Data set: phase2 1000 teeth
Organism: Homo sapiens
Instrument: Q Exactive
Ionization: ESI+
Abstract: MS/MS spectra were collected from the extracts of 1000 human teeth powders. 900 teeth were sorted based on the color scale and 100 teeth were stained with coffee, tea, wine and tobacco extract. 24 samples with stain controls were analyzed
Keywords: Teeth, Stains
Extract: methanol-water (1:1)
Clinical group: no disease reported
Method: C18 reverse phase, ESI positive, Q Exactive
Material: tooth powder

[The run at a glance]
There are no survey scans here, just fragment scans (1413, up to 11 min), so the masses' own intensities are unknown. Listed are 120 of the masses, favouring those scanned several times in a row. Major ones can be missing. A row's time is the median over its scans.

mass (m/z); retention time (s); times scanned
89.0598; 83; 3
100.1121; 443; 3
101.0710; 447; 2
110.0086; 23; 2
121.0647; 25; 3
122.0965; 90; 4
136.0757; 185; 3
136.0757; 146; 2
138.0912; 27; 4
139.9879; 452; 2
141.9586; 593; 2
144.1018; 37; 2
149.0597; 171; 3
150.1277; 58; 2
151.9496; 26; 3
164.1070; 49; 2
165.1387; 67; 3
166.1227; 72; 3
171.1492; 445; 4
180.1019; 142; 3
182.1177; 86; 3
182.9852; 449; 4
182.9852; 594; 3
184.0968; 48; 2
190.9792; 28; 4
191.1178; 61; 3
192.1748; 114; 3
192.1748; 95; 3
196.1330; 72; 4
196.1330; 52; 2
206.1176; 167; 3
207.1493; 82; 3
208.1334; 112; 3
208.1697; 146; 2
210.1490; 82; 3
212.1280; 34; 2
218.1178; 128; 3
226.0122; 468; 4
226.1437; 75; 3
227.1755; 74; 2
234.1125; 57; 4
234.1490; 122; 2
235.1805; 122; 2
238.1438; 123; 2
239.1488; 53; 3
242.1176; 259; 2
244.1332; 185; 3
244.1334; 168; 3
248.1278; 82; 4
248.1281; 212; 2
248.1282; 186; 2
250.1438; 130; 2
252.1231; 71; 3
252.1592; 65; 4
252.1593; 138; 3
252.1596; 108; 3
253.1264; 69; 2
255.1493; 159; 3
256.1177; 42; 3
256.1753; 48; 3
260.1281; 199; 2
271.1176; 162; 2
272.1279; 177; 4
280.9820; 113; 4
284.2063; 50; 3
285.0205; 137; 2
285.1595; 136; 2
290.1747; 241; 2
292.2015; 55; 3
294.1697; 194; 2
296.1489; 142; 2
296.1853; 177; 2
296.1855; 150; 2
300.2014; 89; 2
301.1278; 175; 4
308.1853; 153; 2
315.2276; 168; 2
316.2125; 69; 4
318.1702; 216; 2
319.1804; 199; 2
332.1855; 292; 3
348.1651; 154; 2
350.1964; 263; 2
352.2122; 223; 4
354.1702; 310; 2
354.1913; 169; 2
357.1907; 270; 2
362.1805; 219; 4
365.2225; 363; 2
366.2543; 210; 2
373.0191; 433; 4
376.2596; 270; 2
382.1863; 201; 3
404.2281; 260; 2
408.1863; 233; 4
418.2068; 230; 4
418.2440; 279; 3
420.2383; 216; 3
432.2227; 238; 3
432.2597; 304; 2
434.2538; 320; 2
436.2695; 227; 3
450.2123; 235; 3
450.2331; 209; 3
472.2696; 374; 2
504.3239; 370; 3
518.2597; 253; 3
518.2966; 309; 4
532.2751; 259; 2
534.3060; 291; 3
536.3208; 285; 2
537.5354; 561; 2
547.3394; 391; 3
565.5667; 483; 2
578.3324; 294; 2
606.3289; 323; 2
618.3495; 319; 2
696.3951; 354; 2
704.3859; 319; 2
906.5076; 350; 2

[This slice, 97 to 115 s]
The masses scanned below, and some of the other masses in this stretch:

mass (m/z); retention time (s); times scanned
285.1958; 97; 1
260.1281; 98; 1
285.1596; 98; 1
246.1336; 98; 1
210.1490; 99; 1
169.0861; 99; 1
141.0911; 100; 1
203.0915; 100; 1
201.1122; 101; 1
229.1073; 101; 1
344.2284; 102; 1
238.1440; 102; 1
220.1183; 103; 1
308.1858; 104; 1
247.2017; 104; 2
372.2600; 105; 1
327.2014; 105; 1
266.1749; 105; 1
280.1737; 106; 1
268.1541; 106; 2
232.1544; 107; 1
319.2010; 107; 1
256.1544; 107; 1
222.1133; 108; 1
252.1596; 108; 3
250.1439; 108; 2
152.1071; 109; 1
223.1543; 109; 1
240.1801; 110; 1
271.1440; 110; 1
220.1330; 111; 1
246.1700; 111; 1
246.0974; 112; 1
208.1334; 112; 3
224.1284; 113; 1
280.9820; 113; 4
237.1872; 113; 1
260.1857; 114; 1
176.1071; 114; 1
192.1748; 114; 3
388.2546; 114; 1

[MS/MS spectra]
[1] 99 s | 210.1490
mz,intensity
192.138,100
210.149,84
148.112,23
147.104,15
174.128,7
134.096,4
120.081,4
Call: Mass differences fit H2O to 192.138. Fragment formulas: 192.138 C12H18NO+, 174.128 C12H16N+, 148.112 C10H14N+, 134.096 C9H12N+. [M+H]+ of C12H19NO2; best candidate, uncertain: 1-[N-(2-hydroxypropyl)anilino]propan-2-ol, CC(O)CN(CC(C)O)c1ccccc1. Estimated probability 0.67. Likely class: Organonitrogen compounds.
Candidates for C12H19NO2 [M+H]+, with the chance of each:
1-[N-(2-hydroxypropyl)anilino]propan-2-ol, CC(O)CN(CC(C)O)c1ccccc1 (0.67)
1-[2-(2-hydroxypropylamino)phenyl]propan-2-ol, CC(O)CNc1ccccc1CC(C)O (0.04)
something else (0.29)

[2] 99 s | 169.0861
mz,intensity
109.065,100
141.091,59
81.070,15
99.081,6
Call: Assigned ions: 141.091 C8H13O2+, 109.065 C7H9O+, 99.081 C6H11O+, 81.070 C6H9+. Composition C9H13O3+; not identified further. Estimated probability 1.00.

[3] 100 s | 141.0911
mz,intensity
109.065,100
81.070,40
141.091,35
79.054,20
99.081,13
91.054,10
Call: Peaks explained: 109.065 C7H9O+, 99.081 C6H11O+, 81.070 C6H9+, 79.054 C6H7+. Composition C8H13O2+; not identified further. Estimated probability 1.00.

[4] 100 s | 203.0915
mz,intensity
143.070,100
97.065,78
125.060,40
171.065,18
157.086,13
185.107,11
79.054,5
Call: Assigned product ions: 143.070 C7H11O3+, 97.065 C6H9O+. Composition C9H15O5+; not identified further. Estimated probability 1.00.

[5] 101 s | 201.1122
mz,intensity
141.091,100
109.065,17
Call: Mass differences fit C2H4O2 to 141.091. Peaks explained: 141.091 C8H13O2+, 109.065 C7H9O+. Ion C10H17O4+, likely [M+H]+ of C10H16O4; structure open. Estimated probability 0.82.
Candidates for C10H16O4 [M+H]+, with the chance of each:
dimethyl cyclohexanedicarboxylate, COC(=O)C1CCC(C(=O)OC)CC1 (0.26)
dimethyl 2-methyl-5-methylidenehexanedioate, C=C(CCC(C)C(=O)OC)C(=O)OC (0.08)
dimethyl 2,2-dimethyl-4-methylidenepentanedioate, C=C(CC(C)(C)C(=O)OC)C(=O)OC (0.05)
something else (0.61)

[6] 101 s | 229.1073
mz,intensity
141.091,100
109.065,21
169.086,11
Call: Peaks explained: 169.086 C9H13O3+, 141.091 C8H13O2+, 109.065 C7H9O+. Ion C11H17O5+, likely [M+H]+ of C11H16O5; structure open. Estimated probability 0.71.

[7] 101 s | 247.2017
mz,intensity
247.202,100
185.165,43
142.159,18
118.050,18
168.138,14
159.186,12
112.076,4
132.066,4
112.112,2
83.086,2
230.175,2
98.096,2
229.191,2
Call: Peaks explained: 185.165 C10H21N2O+, 168.138 C10H18NO+, 159.186 C9H23N2+, 142.159 C9H20N+, 118.050 C4H8NO3+, 112.076 C6H10NO+. Ion C12H27N2O3+, likely [M+H]+ of C12H26N2O3; structure open. Estimated probability 0.86. Likely class: Carboxylic acids and derivatives.
Candidates for C12H26N2O3 [M+H]+, with the chance of each:
NCCCCCCCCCNC(=O)OCCO (in silico) (0.13)
something else (0.87)

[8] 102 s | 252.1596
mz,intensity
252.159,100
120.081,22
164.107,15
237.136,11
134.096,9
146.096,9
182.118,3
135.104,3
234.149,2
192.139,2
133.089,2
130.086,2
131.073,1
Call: Peaks explained: 164.107 C10H14NO+, 120.081 C8H10N+. Ion C14H22NO3+, likely [M+H]+ of C14H21NO3; structure open. Estimated probability 0.92.

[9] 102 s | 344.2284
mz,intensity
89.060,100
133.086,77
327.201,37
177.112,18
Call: Fragments: 133.086 C6H13O3+, 89.060 C4H9O2+. C14H30O8, seen as [M+NH4]+; assigned to heptaethylene glycol, OCCOCCOCCOCCOCCOCCOCCO. Estimated probability 0.96.
Candidates for C14H30O8 [M+NH4]+, with the chance of each:
heptaethylene glycol, OCCOCCOCCOCCOCCOCCOCCO (0.96)
something else (0.04)

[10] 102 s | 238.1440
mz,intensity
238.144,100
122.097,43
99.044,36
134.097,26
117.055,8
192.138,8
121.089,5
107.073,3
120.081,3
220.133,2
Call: Fragments: 134.097 C9H12N+, 122.097 C8H12N+, 99.044 C5H7O2+. Ion C13H20NO3+, likely [M+H]+ of C13H19NO3; structure open. Estimated probability 0.98.
Candidates for C13H19NO3 [M+H]+, with the chance of each:
2-(N,4-dimethylanilino)-3-methoxy-2-methylpropanoic acid, COCC(C)(C(=O)O)N(C)c1ccc(C)cc1 (0.21)
something else (0.79)

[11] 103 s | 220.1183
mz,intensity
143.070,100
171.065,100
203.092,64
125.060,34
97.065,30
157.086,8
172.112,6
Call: Fragment formulas: 203.092 C9H15O5+, 171.065 C8H11O4+, 157.086 C8H13O3+, 143.070 C7H11O3+, 125.060 C7H9O2+, 97.065 C6H9O+. Ion C9H18NO5+, likely [M+NH4]+ of C9H14O5; structure open. Estimated probability 0.99.

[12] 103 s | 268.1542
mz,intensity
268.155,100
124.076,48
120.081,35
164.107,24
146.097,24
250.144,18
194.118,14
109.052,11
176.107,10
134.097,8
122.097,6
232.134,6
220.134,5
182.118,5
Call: Fragments: 164.107 C10H14NO+, 124.076 C7H10NO+, 120.081 C8H10N+. Composition C14H22NO4+; not identified further. Estimated probability 0.98.

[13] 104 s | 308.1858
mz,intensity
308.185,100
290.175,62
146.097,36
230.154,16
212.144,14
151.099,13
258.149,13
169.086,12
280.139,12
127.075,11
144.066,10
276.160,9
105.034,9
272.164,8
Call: Fragment formulas: 290.175 C17H24NO3+, 230.154 C15H20NO+, 146.097 C10H12N+. Ion C17H26NO4+, likely [M+H]+ of C17H25NO4; structure open. Estimated probability 0.83.

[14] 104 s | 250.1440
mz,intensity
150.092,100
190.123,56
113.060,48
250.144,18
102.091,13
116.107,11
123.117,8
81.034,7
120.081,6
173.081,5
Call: Assigned product ions: 190.123 C12H16NO+, 150.092 C9H12NO+. Composition C14H20NO3+; not identified further. Estimated probability 0.98.

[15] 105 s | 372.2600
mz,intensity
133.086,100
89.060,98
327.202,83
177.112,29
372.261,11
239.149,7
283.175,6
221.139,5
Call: Fragment formulas: 327.202 C14H31O8+, 133.086 C6H13O3+, 89.060 C4H9O2+. Ion C16H38NO8+, likely [M+NH4]+ of C16H34O8; structure open. Estimated probability 0.96.
Candidates for C16H34O8 [M+NH4]+, with the chance of each:
CCOCCOCCOCCOCCOCCOCCOCCO (0.20)
something else (0.80)

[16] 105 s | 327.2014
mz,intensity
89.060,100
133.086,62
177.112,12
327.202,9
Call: Appears at about the same time as scan 9, and together they fit one molecule, C14H30O8, as [M+NH4]+ there and [M+H]+ here. So this ion is probably C14H31O8+.

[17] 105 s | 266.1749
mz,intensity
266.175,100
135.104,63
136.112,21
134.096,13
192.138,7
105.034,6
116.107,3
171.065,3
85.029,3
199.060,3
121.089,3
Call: Peaks explained: 192.138 C12H18NO+, 136.112 C9H14N+, 134.096 C9H12N+. Composition C15H24NO3+; not identified further. Estimated probability 0.97.

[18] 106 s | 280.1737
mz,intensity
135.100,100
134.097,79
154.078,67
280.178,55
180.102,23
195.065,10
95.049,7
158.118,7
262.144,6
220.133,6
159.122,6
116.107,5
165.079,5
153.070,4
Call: Small ions: 158.118 C8H16NO2+, 134.097 C9H12N+, 116.107 C6H14NO+, 95.049 C6H7O+.

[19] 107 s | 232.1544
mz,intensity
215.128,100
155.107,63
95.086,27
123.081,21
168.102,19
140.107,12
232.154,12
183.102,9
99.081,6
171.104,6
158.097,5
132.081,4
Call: Assigned product ions: 215.128 C11H19O4+, 155.107 C9H15O2+, 123.081 C8H11O+, 95.086 C7H11+. Composition C11H22NO4+; not identified further. Estimated probability 0.95.

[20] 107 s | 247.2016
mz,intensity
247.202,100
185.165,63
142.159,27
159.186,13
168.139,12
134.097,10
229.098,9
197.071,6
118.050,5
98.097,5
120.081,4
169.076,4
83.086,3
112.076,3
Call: Assigned product ions: 185.165 C10H21N2O+, 159.186 C9H23N2+, 142.159 C9H20N+. Ion C12H27N2O3+, likely [M+H]+ of C12H26N2O3; structure open. Estimated probability 0.84.
Candidates for C12H26N2O3 [M+H]+, with the chance of each:
NCCCCCCCCCNC(=O)OCCO (in silico) (0.13)
something else (0.87)

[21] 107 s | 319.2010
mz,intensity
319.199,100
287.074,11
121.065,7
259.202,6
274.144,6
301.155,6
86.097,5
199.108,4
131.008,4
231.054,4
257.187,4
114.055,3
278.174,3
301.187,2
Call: Mass differences fit C2H7N to 274.144. Small ions: 121.065 C8H9O+, 114.055 C5H8NO2+, 86.097 C5H12N+. Possible markers: 86.097 (leucine or isoleucine immonium).

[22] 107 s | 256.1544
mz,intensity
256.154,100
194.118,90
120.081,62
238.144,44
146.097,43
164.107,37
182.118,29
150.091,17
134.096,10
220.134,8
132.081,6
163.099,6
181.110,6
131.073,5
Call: Assigned ions: 238.144 C13H20NO3+, 194.118 C11H16NO2+, 146.097 C10H12N+, 120.081 C8H10N+. Ion C13H22NO4+, likely [M+H]+ of C13H21NO4; structure open. Estimated probability 0.99.
Candidates for C13H21NO4 [M+H]+, with the chance of each:
3-[N-(2,3-dihydroxypropyl)-3-methylanilino]propane-1,2-diol, Cc1cccc(N(CC(O)CO)CC(O)CO)c1 (0.30)
3-[N-(2,3-dihydroxypropyl)-4-methylanilino]propane-1,2-diol, Cc1ccc(N(CC(O)CO)CC(O)CO)cc1 (0.11)
something else (0.59)

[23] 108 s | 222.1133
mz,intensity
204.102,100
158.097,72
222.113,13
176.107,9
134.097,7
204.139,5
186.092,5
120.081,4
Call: Fragments: 204.102 C12H14NO2+, 186.092 C12H12NO+, 176.107 C11H14NO+, 158.097 C11H12N+, 134.097 C9H12N+, 120.081 C8H10N+. Level 4: C12H15NO3 | [M+H]+.

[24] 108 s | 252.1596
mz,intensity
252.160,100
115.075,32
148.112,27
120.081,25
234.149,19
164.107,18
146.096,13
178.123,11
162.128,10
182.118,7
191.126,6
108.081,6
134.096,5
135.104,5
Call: Peaks explained: 234.149 C14H20NO2+, 164.107 C10H14NO+, 148.112 C10H14N+, 146.096 C10H12N+, 120.081 C8H10N+, 115.075 C6H11O2+. Ion C14H22NO3+, likely [M+H]+ of C14H21NO3; structure open. Estimated probability 0.83.

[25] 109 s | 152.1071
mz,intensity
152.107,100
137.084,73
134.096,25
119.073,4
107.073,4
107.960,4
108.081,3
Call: Assigned ions: 134.096 C9H12N+, 108.081 C7H10N+. Ion C9H14NO+, likely [M+H]+ of C9H13NO; structure open. Estimated probability 0.94.

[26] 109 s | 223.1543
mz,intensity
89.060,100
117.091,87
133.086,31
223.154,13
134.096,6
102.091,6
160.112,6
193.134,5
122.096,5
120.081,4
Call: Fragments: 133.086 C6H13O3+, 117.091 C6H13O2+, 89.060 C4H9O2+. [M+H]+ of C10H22O5; best candidate, uncertain: 3,6,9,12-Tetraoxatetradecan-1-ol, CCOCCOCCOCCOCCO. Estimated probability 0.54.
Candidates for C10H22O5 [M+H]+, with the chance of each:
3,6,9,12-Tetraoxatetradecan-1-ol, CCOCCOCCOCCOCCO (0.54)
something else (0.46)

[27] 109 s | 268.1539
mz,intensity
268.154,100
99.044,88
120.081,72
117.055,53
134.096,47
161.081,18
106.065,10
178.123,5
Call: Fragments: 161.081 C7H13O4+, 134.096 C9H12N+, 120.081 C8H10N+, 117.055 C5H9O3+, 106.065 C7H8N+, 99.044 C5H7O2+. Ion formula probably C14H22NO4+. Estimated probability 0.89.

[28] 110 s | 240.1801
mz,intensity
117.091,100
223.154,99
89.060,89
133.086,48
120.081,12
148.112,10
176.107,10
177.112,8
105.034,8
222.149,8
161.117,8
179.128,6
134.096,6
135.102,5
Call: Appears at about the same time as scan 26, and the two masses fit one molecule, C10H22O5, as [M+H]+ there and [M+NH4]+ here. Mass differences fit NH3 to 223.154. Fragments: 223.154 C10H23O5+, 117.091 C6H13O2+, 89.060 C4H9O2+. [M+NH4]+ of C10H22O5; best candidate, uncertain: 3,6,9,12-Tetraoxatetradecan-1-ol, CCOCCOCCOCCOCCO. Estimated probability 0.67.
Candidates for C10H22O5 [M+NH4]+, with the chance of each:
3,6,9,12-Tetraoxatetradecan-1-ol, CCOCCOCCOCCOCCO (0.67)
something else (0.33)

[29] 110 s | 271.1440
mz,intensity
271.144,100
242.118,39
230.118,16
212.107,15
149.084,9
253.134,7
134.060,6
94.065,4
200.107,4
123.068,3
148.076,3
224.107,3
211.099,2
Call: Fragment formulas: 253.134 C16H17N2O+, 242.118 C15H16NO2+, 230.118 C14H16NO2+, 212.107 C14H14NO+. Composition C16H19N2O2+; not identified further. Estimated probability 0.97.

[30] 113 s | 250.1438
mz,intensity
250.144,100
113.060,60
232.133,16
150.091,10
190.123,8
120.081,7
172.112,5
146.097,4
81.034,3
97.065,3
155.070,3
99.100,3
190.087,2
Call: Assigned product ions: 232.133 C14H18NO2+, 190.123 C12H16NO+, 150.091 C9H12NO+, 113.060 C6H9O2+. Composition C14H20NO3+; not identified further. Estimated probability 0.99.

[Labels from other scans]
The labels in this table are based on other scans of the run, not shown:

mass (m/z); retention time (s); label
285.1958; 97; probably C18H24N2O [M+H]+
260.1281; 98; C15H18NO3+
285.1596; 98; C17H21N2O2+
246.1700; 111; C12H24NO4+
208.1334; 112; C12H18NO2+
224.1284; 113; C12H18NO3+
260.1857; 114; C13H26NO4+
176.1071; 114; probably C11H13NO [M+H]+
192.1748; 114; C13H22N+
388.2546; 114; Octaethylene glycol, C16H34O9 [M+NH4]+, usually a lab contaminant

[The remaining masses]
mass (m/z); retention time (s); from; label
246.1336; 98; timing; probably [M+NH4]+ of the molecule that gives 229.1073 (C11H16O5)
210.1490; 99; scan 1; tentatively 1-[N-(2-hydroxypropyl)anilino]propan-2-ol, C12H19NO2 [M+H]+, usually a lab contaminant
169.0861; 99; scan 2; C9H13O3+
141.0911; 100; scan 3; C8H13O2+
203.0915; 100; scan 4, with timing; probably [M+H]+ of the molecule that gives 220.1183 (C9H14O5)
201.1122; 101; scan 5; probably C10H16O4 [M+H]+
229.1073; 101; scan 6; probably C11H16O5 [M+H]+
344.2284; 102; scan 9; heptaethylene glycol, C14H30O8 [M+NH4]+, usually a lab contaminant
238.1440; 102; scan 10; probably C13H19NO3 [M+H]+
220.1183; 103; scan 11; probably C9H14O5 [M+NH4]+
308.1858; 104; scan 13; probably C17H25NO4 [M+H]+
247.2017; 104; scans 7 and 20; probably C12H26N2O3 [M+H]+
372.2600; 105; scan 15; probably C16H34O8 [M+NH4]+
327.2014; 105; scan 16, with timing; probably [M+H]+ of the molecule that gives 344.2284 (heptaethylene glycol), usually a lab contaminant
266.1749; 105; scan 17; C15H24NO3+
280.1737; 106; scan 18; unknown
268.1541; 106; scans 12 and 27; C14H22NO4+
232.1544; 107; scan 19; C11H22NO4+
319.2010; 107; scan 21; unknown
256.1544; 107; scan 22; probably C13H21NO4 [M+H]+
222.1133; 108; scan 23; probably C12H15NO3 [M+H]+
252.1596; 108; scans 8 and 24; probably C14H21NO3 [M+H]+
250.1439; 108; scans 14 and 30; C14H20NO3+
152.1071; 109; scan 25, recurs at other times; probably C9H13NO [M+H]+ (perhaps background, or a peak's tail)
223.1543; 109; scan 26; tentatively 3,6,9,12-Tetraoxatetradecan-1-ol, C10H22O5 [M+H]+, usually a lab contaminant
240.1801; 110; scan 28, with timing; probably [M+NH4]+ of the molecule that gives 223.1543 (tentatively 3,6,9,12-Tetraoxatetradecan-1-ol), usually a lab contaminant
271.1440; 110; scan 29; C16H19N2O2+
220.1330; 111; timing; probably [M+H-2H2O]+ of the molecule that gives 256.1544 (C13H21NO4)
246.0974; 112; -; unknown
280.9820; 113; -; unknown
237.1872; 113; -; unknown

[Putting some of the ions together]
- At 101 s, 2 masses probably come from one molecule, C11H16O5: 229.1073 [M+H]+ and 246.1336 [M+NH4]+.
- At 102 s, 2 masses probably come from one molecule, heptaethylene glycol (C14H30O8), usually a lab contaminant: 344.2284 [M+NH4]+ and 327.2014 [M+H]+.
- At 103 s, 2 masses probably come from one molecule, C9H14O5: 220.1183 [M+NH4]+ and 203.0915 [M+H]+.
- At 107 s, 2 masses probably come from one molecule, C13H21NO4: 256.1544 [M+H]+ and 220.1330 [M+H-2H2O]+.
- At 109 s, 2 masses probably come from one molecule, tentatively 3,6,9,12-Tetraoxatetradecan-1-ol (C10H22O5), usually a lab contaminant: 223.1543 [M+H]+ and 240.1801 [M+NH4]+.